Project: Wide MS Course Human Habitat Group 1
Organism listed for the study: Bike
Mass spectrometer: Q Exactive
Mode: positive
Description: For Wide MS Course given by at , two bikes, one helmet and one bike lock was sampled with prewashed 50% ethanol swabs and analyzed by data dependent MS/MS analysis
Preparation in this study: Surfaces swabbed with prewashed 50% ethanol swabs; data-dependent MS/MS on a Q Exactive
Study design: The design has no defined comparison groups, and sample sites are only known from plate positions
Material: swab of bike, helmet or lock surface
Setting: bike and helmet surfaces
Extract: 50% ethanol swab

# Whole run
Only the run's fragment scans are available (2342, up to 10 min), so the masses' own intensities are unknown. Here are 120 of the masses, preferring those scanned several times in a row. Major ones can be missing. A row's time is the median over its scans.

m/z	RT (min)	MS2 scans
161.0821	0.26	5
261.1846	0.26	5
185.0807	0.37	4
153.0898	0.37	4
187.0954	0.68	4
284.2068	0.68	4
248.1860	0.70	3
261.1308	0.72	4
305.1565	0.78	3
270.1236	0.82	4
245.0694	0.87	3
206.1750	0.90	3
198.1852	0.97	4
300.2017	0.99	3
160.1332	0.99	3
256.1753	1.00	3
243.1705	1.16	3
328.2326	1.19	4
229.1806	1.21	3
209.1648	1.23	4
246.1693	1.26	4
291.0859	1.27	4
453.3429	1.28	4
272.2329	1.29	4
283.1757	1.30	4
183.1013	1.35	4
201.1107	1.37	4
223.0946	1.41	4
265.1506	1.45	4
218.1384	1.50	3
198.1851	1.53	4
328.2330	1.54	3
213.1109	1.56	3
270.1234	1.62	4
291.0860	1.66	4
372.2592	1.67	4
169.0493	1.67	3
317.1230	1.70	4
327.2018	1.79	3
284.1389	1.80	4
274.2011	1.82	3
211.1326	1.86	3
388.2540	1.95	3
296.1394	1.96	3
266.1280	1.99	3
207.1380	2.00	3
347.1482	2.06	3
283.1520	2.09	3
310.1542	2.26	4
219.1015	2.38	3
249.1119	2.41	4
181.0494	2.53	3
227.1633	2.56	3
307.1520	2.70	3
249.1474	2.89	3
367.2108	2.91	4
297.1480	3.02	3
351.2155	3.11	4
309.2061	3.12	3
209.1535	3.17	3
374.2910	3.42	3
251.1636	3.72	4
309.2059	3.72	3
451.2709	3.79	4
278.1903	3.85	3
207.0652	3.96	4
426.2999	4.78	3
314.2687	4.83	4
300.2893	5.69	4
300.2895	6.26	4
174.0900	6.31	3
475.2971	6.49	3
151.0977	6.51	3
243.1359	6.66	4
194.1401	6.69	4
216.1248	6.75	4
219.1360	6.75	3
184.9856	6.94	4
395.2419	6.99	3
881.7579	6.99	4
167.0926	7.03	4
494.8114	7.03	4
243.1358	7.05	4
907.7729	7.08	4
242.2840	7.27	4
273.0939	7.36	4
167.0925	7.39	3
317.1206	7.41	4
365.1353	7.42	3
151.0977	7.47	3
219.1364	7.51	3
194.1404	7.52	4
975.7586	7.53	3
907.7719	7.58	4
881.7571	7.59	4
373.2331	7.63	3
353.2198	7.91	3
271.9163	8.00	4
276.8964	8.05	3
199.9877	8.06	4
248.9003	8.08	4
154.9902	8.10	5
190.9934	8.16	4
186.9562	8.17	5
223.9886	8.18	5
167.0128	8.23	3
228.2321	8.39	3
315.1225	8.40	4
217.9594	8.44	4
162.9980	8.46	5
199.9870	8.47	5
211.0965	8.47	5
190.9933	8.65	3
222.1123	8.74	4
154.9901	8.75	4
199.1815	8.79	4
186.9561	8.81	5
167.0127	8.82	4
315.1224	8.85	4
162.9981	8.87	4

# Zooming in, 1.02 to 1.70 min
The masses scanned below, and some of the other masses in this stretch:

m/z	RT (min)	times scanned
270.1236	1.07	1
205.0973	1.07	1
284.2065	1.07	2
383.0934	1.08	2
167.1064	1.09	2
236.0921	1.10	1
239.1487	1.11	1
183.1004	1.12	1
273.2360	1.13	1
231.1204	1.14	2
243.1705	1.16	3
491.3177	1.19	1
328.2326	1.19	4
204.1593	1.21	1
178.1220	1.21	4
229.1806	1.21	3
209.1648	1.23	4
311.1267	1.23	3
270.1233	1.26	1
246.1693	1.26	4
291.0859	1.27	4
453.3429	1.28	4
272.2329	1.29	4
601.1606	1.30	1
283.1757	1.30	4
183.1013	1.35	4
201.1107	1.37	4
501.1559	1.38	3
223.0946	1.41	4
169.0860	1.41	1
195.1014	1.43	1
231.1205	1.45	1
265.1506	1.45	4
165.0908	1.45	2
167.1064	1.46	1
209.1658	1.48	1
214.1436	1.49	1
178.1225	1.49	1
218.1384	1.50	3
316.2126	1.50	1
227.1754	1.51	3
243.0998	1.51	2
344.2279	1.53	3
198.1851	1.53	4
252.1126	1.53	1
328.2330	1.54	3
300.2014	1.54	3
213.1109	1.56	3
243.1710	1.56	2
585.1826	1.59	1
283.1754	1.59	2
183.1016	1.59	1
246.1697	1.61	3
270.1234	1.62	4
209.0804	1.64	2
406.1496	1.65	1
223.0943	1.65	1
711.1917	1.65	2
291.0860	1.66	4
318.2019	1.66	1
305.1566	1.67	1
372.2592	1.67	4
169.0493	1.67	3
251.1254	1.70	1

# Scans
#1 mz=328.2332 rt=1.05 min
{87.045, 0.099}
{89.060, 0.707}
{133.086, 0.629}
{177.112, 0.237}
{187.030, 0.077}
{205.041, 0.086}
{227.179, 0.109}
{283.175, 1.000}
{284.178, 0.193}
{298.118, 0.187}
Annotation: Ion C14H34NO7+, likely [M+NH4]+ of C14H30O7; structure open. Likely class: Organooxygen compounds. This scan alone may not settle the call.
Annotated peaks: 89.060 C4H9O2+; 133.086 C6H13O3+; 177.112 C8H17O4+; 283.175 C12H27O7+ loss of C2H7N
Chance of each structure for C14H30O7 [M+NH4]+: CCOCCOCCOCCOCCOCCOCCO 0.22; CCC(O)COCCOCCOCCOCCOCCO 0.04; not listed 0.74

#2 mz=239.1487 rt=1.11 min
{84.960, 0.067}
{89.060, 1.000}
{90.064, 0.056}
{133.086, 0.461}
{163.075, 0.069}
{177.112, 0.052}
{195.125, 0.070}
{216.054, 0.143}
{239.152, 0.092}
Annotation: The ion is C10H23O6+. Likely class: Organooxygen compounds. Possibly formed in the source.
Annotated peaks: 89.060 C4H9O2+ loss of C6H14O4; 133.086 C6H13O3+ loss of C4H10O3; 177.112 C8H17O4+ loss of C2H6O2

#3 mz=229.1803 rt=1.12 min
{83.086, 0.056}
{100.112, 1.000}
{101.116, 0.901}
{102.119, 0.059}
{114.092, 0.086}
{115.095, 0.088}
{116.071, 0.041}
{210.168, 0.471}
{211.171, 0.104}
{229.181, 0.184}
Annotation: By mass alone: 83.086 C6H11+. No confident formula. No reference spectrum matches.

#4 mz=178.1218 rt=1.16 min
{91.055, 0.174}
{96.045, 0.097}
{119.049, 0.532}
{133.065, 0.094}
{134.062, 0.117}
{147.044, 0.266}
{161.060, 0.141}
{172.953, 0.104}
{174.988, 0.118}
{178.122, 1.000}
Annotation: Tentative composition C11H16NO+. This scan alone may not settle the call.

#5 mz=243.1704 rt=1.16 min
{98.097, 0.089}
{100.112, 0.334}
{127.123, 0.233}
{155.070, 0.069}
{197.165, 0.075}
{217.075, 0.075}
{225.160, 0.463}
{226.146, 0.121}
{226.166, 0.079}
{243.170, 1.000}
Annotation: Ion C12H23N2O3+, likely [M+H]+ of C12H22N2O3; structure open.
Annotated peaks: 98.097 C6H12N+ loss of C6H11NO3; 100.112 C6H14N+ loss of C6H9NO3; 127.123 C7H15N2+ loss of C5H8O3; 155.070 C8H11O3+ loss of C4H12N2; 197.165 C11H21N2O+ loss of CH2O2; 225.160 C12H21N2O2+ loss of H2O; 243.170 precursor

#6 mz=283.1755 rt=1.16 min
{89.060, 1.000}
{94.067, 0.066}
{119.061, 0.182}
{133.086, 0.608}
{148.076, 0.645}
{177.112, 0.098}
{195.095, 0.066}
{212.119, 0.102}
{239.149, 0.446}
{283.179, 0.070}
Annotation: [M+H]+ of C12H26O7; best candidate, uncertain: Hexaethylene glycol, OCCOCCOCCOCCOCCOCCO.
Annotated peaks: 89.060 C4H9O2+ loss of C8H18O5; 133.086 C6H13O3+ loss of C6H14O4; 177.112 C8H17O4+ loss of C4H10O3; 239.149 C10H23O6+ loss of C2H4O
Chance of each structure for C12H26O7 [M+H]+: Hexaethylene glycol, OCCOCCOCCOCCOCCOCCO 0.58; not listed 0.42

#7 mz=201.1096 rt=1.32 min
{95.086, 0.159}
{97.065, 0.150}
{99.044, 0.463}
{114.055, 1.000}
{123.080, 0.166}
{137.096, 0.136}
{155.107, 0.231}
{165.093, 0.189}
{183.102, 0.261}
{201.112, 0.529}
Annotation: No confident formula. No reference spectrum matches.

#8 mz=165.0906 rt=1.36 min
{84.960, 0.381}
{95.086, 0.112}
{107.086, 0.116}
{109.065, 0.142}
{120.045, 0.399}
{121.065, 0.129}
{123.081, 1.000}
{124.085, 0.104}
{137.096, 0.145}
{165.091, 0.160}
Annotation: The ion is C10H13O2+.
Annotated peaks: 95.086 C7H11+ loss of C3H2O2; 107.086 C8H11+ loss of C2H2O2; 109.065 C7H9O+ loss of C3H4O; 121.065 C8H9O+ loss of C2H4O; 123.081 C8H11O+ loss of C2H2O; 137.096 C9H13O+ loss of CO; 165.091 precursor

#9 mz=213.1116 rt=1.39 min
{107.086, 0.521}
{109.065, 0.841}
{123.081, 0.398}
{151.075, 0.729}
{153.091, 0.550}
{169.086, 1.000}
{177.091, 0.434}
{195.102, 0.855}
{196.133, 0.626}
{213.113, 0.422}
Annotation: Ion C11H17O4+, likely [M+H]+ of C11H16O4; structure open. This scan alone may not settle the call.
Annotated peaks: 107.086 C8H11+ loss of C3H6O4; 109.065 C7H9O+ loss of C4H8O3; 123.081 C8H11O+ loss of C3H6O3; 151.075 C9H11O2+ loss of C2H6O2; 153.091 C9H13O2+ loss of C2H4O2; 169.086 C9H13O3+ loss of C2H4O; 177.091 C11H13O2+ loss of 2 H2O; 195.102 C11H15O3+ loss of H2O; 213.113 precursor

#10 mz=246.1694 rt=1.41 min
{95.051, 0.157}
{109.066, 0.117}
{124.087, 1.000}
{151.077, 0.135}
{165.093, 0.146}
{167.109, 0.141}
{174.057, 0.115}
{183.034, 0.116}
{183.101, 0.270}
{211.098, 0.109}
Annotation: The ion is C12H24NO4+. This scan alone may not settle the call.

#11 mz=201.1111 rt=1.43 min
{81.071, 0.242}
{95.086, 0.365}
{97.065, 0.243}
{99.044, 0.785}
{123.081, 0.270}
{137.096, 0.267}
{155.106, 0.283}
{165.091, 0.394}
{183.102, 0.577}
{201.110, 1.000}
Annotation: Neutral losses: H2O to 183.102, 2 H2O to 165.091, CH2O2 to 155.106, CH2O2 + H2O to 137.096. By mass alone: 137.096 C9H13O+, 123.081 C8H11O+, 99.044 C5H7O2+, 97.065 C6H9O+, 95.086 C7H11+, 81.071 C6H9+. No confident formula. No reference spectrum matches.

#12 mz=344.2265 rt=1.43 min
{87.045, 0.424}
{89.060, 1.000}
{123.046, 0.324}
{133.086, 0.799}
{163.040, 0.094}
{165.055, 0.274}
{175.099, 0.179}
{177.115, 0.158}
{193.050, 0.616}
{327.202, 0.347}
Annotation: [M+NH4]+ of C14H30O8, probably heptaethylene glycol, OCCOCCOCCOCCOCCOCCOCCO.
Annotated peaks: 87.045 C4H7O2+; 89.060 C4H9O2+ (piece *CCOCCO); 133.086 C6H13O3+ (piece *CCOCCOCCO); 165.055 C9H9O3+; 175.099 C11H13NO+•; 177.115 C11H15NO+•; 327.202 C14H31O8+ loss of NH3
Chance of each structure for C14H30O8 [M+NH4]+: heptaethylene glycol, OCCOCCOCCOCCOCCOCCOCCO 0.78; not listed 0.22

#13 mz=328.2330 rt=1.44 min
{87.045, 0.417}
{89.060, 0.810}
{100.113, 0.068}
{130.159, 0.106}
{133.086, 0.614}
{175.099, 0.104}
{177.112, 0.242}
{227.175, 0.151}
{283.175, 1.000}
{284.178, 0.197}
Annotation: Ion C14H34NO7+, likely [M+NH4]+ of C14H30O7; structure open. Likely class: Organooxygen compounds.
Annotated peaks: 87.045 C4H7O2+; 89.060 C4H9O2+; 133.086 C6H13O3+; 177.112 C8H17O4+; 283.175 C12H27O7+ loss of C2H7N
Chance of each structure for C14H30O7 [M+NH4]+: CCOCCOCCOCCOCCOCCOCCO 0.31; CCC(O)COCCOCCOCCOCCOCCO 0.05; not listed 0.64

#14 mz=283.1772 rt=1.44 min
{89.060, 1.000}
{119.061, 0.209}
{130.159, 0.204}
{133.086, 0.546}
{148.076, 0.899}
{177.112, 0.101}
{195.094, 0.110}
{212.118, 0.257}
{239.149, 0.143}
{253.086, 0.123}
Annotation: By mass alone: 133.086 C6H13O3+, 130.159 C8H20N+, 119.061 C7H7N2+, 89.060 C4H9O2+. No confident formula. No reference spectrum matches.

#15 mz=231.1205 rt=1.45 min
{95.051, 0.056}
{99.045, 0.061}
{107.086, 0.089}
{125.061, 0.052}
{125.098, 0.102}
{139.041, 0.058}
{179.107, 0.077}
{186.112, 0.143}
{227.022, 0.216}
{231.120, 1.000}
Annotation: Tentative composition C9H20NaO5+. Another ion of the same compound would help confirm this.

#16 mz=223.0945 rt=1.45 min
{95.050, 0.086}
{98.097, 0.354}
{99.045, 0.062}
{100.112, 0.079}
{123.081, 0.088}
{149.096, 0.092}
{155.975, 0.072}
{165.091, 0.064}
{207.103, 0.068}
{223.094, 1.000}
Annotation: Tentative composition C10H16NaO4+. This scan alone may not settle the call.

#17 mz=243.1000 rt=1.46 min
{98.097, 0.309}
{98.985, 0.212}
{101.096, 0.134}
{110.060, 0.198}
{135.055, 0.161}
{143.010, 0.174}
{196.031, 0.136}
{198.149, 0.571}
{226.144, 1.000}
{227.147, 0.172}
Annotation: By mass alone: 110.060 C6H8NO+, 101.096 C6H13O+, 98.097 C6H12N+. No confident formula. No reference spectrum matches.

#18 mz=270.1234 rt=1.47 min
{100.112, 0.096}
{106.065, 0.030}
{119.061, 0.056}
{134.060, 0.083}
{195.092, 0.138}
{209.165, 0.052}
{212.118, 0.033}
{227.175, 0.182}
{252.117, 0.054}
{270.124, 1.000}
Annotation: The ion is C15H16N3O2+. This scan alone may not settle the call.

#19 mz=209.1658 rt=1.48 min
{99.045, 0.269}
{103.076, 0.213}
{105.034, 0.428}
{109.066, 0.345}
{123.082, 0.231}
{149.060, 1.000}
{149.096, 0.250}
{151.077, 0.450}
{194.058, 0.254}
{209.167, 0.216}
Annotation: Tentative composition C12H21N2O+. This scan alone may not settle the call. Some main peaks are unassigned, so the spectrum may be mixed.

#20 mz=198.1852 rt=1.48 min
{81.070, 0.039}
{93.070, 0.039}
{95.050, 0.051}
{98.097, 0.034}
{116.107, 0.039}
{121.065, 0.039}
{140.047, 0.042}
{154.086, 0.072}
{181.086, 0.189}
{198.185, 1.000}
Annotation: Ion C12H24NO+, likely [M+H]+ of C12H23NO; structure open.

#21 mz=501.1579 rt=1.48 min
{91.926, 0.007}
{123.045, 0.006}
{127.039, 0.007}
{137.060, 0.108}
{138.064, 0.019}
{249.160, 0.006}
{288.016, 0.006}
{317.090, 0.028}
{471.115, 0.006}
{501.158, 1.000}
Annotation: Tentative composition C20H30NaO13+. This scan alone may not settle the call.
Annotated peaks: 127.039 C6H7O3+; 137.060 C8H9O2+; 501.158 precursor

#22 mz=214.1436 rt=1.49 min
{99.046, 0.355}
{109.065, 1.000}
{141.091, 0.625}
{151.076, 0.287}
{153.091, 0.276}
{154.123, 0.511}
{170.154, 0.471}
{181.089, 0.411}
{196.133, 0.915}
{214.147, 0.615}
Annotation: Neutral losses: H2O to 196.133, CO2 to 170.154, C2H4O2 to 154.123. Formula candidates: C11H20NO3+ 0.88. Assuming C11H20NO3+: peaks explained: 196.133 C11H18NO2+, 170.154 C10H20NO+, 154.123 C9H16NO+, 153.091 C9H13O2+, 151.076 C9H11O2+, 141.091 C8H13O2+, 109.065 C7H9O+. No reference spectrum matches.

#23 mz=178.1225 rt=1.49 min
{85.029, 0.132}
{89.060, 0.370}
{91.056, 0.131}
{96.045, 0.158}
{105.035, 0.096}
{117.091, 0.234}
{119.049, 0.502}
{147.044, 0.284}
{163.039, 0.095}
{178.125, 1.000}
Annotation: Neutral losses: C3H9N to 119.049. By mass alone: 96.045 C5H6NO+. No confident formula. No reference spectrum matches.

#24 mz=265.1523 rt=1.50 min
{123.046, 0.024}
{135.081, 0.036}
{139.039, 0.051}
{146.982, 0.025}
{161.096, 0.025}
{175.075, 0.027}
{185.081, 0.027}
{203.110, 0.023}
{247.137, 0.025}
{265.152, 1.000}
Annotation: The ion is C12H22N2NaO3+. Another ion of the same compound would help confirm this.

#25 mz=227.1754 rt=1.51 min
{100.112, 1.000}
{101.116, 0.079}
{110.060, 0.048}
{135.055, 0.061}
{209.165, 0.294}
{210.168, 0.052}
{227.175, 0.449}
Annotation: The ion is C12H23N2O2+.
Annotated peaks: 100.112 C6H14N+ loss of C6H9NO2; 110.060 C6H8NO+ loss of C6H15NO; 209.165 C12H21N2O+ loss of H2O; 227.175 precursor

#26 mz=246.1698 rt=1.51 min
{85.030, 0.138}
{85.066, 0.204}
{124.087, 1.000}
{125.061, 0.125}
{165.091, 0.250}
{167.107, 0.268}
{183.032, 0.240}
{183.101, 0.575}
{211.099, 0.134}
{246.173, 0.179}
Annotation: Tentative composition C12H24NO4+.

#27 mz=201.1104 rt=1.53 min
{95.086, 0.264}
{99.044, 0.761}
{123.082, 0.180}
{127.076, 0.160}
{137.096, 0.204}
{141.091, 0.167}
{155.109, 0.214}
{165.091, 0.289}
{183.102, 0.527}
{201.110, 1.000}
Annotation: Tentative composition C8H18NaO4+. Possibly formed in the source.

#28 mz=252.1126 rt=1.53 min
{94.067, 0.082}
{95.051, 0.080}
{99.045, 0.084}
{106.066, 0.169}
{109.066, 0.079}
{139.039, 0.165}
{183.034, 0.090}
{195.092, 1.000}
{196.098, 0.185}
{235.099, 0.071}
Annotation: By mass alone: 106.066 C7H8N+. No confident formula. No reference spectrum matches.

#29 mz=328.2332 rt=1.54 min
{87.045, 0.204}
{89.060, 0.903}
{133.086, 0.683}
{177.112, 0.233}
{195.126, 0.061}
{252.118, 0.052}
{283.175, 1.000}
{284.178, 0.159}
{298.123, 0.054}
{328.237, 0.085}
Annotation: [M+NH4]+ of C14H30O7; best candidate, uncertain: CCOCCOCCOCCOCCOCCOCCO. Likely class: Organooxygen compounds.
Annotated peaks: 87.045 C4H7O2+; 89.060 C4H9O2+; 133.086 C6H13O3+; 177.112 C8H17O4+; 283.175 C12H27O7+ loss of C2H7N; 328.237 precursor
Chance of each structure for C14H30O7 [M+NH4]+: CCOCCOCCOCCOCCOCCOCCO 0.60; not listed 0.40

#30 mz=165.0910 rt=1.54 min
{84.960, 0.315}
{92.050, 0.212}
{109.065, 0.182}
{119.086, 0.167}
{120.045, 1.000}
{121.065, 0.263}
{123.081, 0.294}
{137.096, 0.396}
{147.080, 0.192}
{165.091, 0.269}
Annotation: Ion C10H13O2+, likely [M+H]+ of C10H12O2; structure open.
Annotated peaks: 109.065 C7H9O+ loss of C3H4O; 119.086 C9H11+ loss of CH2O2; 121.065 C8H9O+ loss of C2H4O; 123.081 C8H11O+ loss of C2H2O; 137.096 C9H13O+ loss of CO; 147.080 C10H11O+ loss of H2O; 165.091 precursor

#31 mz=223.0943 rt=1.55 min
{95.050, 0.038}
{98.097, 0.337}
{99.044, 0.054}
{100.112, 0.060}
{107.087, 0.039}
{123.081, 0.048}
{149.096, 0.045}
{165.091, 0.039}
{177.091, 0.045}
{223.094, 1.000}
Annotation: The ion is C10H16NaO4+. This scan alone may not settle the call.

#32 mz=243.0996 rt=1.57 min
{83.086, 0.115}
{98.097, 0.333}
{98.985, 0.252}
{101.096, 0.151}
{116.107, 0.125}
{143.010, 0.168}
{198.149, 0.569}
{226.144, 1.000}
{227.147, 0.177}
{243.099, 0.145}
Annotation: Tentative composition C8H20O6P+. This scan alone may not settle the call. Some main peaks are unassigned, so the spectrum may be mixed.

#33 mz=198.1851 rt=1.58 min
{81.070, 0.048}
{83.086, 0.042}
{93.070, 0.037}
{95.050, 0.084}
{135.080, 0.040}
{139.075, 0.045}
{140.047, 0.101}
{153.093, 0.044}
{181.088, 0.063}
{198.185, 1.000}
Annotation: Ion C12H24NO+, likely [M+H]+ of C12H23NO; structure open.

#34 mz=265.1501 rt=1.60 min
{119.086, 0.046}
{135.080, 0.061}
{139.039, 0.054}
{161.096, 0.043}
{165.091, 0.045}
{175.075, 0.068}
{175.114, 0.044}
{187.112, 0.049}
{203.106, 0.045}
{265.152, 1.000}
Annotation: No confident formula. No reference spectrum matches.

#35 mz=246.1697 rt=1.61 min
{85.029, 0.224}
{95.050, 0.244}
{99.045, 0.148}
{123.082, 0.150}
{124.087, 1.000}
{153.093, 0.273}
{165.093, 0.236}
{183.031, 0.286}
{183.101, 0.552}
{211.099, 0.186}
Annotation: Tentative composition C12H24NO4+.

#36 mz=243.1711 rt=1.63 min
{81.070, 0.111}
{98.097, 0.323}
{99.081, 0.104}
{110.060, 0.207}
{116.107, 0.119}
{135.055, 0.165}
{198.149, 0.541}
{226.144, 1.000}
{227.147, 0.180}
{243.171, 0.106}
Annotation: Ion C12H23N2O3+, likely [M+H]+ of C12H22N2O3; structure open.
Annotated peaks: 81.070 C6H9+ loss of C6H14N2O3; 98.097 C6H12N+ loss of C6H11NO3; 99.081 C6H11O+ loss of C6H12N2O2; 110.060 C6H8NO+ loss of C6H15NO2; 116.107 C6H14NO+ loss of C6H9NO2; 198.149 C11H20NO2+ loss of CH3NO; 226.144 C12H20NO3+ loss of NH3; 243.171 precursor
Chance of each structure for C12H22N2O3 [M+H]+: NC(=O)CCCCC(=O)NCCCCCC=O (in silico) 0.12; not listed 0.88

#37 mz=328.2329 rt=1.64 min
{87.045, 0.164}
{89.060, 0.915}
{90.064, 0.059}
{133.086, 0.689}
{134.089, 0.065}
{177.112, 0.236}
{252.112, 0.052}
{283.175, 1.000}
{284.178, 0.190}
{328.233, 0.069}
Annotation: [M+NH4]+ of C14H30O7; best candidate, uncertain: CCOCCOCCOCCOCCOCCOCCO. Likely class: Organooxygen compounds.
Annotated peaks: 87.045 C4H7O2+; 89.060 C4H9O2+; 133.086 C6H13O3+; 177.112 C8H17O4+; 283.175 C12H27O7+ loss of C2H7N; 328.233 precursor
Chance of each structure for C14H30O7 [M+NH4]+: CCOCCOCCOCCOCCOCCOCCO 0.61; not listed 0.39

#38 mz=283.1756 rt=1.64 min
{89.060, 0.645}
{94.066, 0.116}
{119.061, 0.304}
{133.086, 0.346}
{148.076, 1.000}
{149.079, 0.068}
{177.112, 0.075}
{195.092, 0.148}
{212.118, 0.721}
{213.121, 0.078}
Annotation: The ion is C12H27O7+. This scan alone may not settle the call. Some main peaks are unassigned, so the spectrum may be mixed.

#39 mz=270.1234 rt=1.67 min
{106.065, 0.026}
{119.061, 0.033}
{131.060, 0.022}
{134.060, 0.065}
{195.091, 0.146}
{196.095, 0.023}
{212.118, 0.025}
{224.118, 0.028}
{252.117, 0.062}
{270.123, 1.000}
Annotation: Ion C15H16N3O2+, likely [M+H]+ of C15H15N3O2; structure open.
Annotated peaks: 106.065 C7H8N+ loss of C8H8N2O2; 119.061 C7H7N2+ loss of C8H9NO2; 131.060 C8H7N2+ loss of C7H9NO2; 134.060 C8H8NO+ loss of C7H8N2O; 195.091 C13H11N2+ loss of C2H5NO2; 212.118 C13H14N3+ loss of C2H2O2; 224.118 C14H14N3+ loss of CH2O2; 270.123 precursor

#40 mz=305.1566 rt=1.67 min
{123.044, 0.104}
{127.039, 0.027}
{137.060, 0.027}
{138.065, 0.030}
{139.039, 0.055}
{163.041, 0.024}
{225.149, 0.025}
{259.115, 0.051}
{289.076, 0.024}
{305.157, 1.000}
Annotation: [M+Na]+ of C12H26O7; best candidate, uncertain: Hexaethylene glycol, OCCOCCOCCOCCOCCOCCO. Another ion of the same compound would help confirm this.
Annotated peaks: 123.044 C7H7O2+; 127.039 C6H7O3+; 137.060 C8H9O2+; 139.039 C7H7O3+; 259.115 C10H20NaO6+ loss of C2H6O; 305.157 precursor

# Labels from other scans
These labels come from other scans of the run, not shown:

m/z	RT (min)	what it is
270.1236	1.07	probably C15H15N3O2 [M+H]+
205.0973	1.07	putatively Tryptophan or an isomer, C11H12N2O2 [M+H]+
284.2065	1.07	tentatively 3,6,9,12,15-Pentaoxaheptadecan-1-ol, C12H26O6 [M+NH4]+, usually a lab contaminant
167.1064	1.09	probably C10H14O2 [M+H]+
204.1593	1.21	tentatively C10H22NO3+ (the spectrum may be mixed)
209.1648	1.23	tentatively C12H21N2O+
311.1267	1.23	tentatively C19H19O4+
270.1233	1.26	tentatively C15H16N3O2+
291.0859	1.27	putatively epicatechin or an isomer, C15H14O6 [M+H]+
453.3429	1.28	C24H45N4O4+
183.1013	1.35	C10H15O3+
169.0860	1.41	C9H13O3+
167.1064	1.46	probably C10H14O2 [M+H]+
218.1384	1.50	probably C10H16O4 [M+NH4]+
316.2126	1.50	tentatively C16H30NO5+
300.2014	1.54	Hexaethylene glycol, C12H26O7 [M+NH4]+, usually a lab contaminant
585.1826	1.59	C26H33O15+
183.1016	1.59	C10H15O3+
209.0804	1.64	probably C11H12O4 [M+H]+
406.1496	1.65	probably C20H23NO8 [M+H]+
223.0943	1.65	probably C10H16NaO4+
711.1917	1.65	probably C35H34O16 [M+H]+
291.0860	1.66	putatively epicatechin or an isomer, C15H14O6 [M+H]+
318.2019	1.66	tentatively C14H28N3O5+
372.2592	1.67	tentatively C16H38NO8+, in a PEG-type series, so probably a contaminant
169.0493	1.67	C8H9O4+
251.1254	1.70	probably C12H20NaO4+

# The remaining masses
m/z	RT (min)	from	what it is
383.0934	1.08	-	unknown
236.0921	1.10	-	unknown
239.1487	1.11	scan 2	C10H23O6+
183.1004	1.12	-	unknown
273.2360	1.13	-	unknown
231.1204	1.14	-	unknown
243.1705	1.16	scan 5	probably C12H22N2O3 [M+H]+
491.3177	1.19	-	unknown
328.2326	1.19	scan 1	probably C14H30O7 [M+NH4]+
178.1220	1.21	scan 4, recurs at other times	tentatively C11H16NO+ (perhaps background, or a peak's tail)
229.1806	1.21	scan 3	unknown
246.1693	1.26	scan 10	probably C12H24NO4+
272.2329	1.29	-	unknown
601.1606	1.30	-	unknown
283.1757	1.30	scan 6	tentatively Hexaethylene glycol, C12H26O7 [M+H]+, usually a lab contaminant
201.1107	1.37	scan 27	tentatively C8H18NaO4+
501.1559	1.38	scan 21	tentatively C20H30NaO13+
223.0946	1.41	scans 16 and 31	tentatively C10H16NaO4+
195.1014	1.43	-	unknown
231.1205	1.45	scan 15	tentatively C9H20NaO5+
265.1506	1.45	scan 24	probably C12H22N2NaO3+
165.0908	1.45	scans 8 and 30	probably C10H12O2 [M+H]+
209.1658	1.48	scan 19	tentatively C12H21N2O+ (the spectrum may be mixed)
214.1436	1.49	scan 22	unknown
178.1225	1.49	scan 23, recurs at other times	unknown (perhaps background, or a peak's tail)
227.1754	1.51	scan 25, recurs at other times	C12H23N2O2+ (perhaps background, or a peak's tail)
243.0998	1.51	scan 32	tentatively C8H20O6P+ (the spectrum may be mixed)
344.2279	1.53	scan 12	likely heptaethylene glycol, C14H30O8 [M+NH4]+, usually a lab contaminant
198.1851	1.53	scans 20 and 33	probably C12H23NO [M+H]+
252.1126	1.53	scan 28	unknown
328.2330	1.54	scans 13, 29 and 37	tentatively CCOCCOCCOCCOCCOCCOCCO, C14H30O7 [M+NH4]+, usually a lab contaminant
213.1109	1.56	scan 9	probably C11H16O4 [M+H]+
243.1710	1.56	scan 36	probably C12H22N2O3 [M+H]+
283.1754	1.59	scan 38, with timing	probably [M+H]+ of the molecule that gives 300.2014 (Hexaethylene glycol), usually a lab contaminant
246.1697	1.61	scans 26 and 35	tentatively C12H24NO4+
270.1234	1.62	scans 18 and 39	probably C15H15N3O2 [M+H]+
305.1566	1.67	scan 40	tentatively Hexaethylene glycol, C12H26O7 [M+Na]+, usually a lab contaminant

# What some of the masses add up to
- At 1.54 min, 2 masses probably come from one molecule, Hexaethylene glycol (C12H26O7), usually a lab contaminant: 300.2014 [M+NH4]+ and 283.1754 [M+H]+.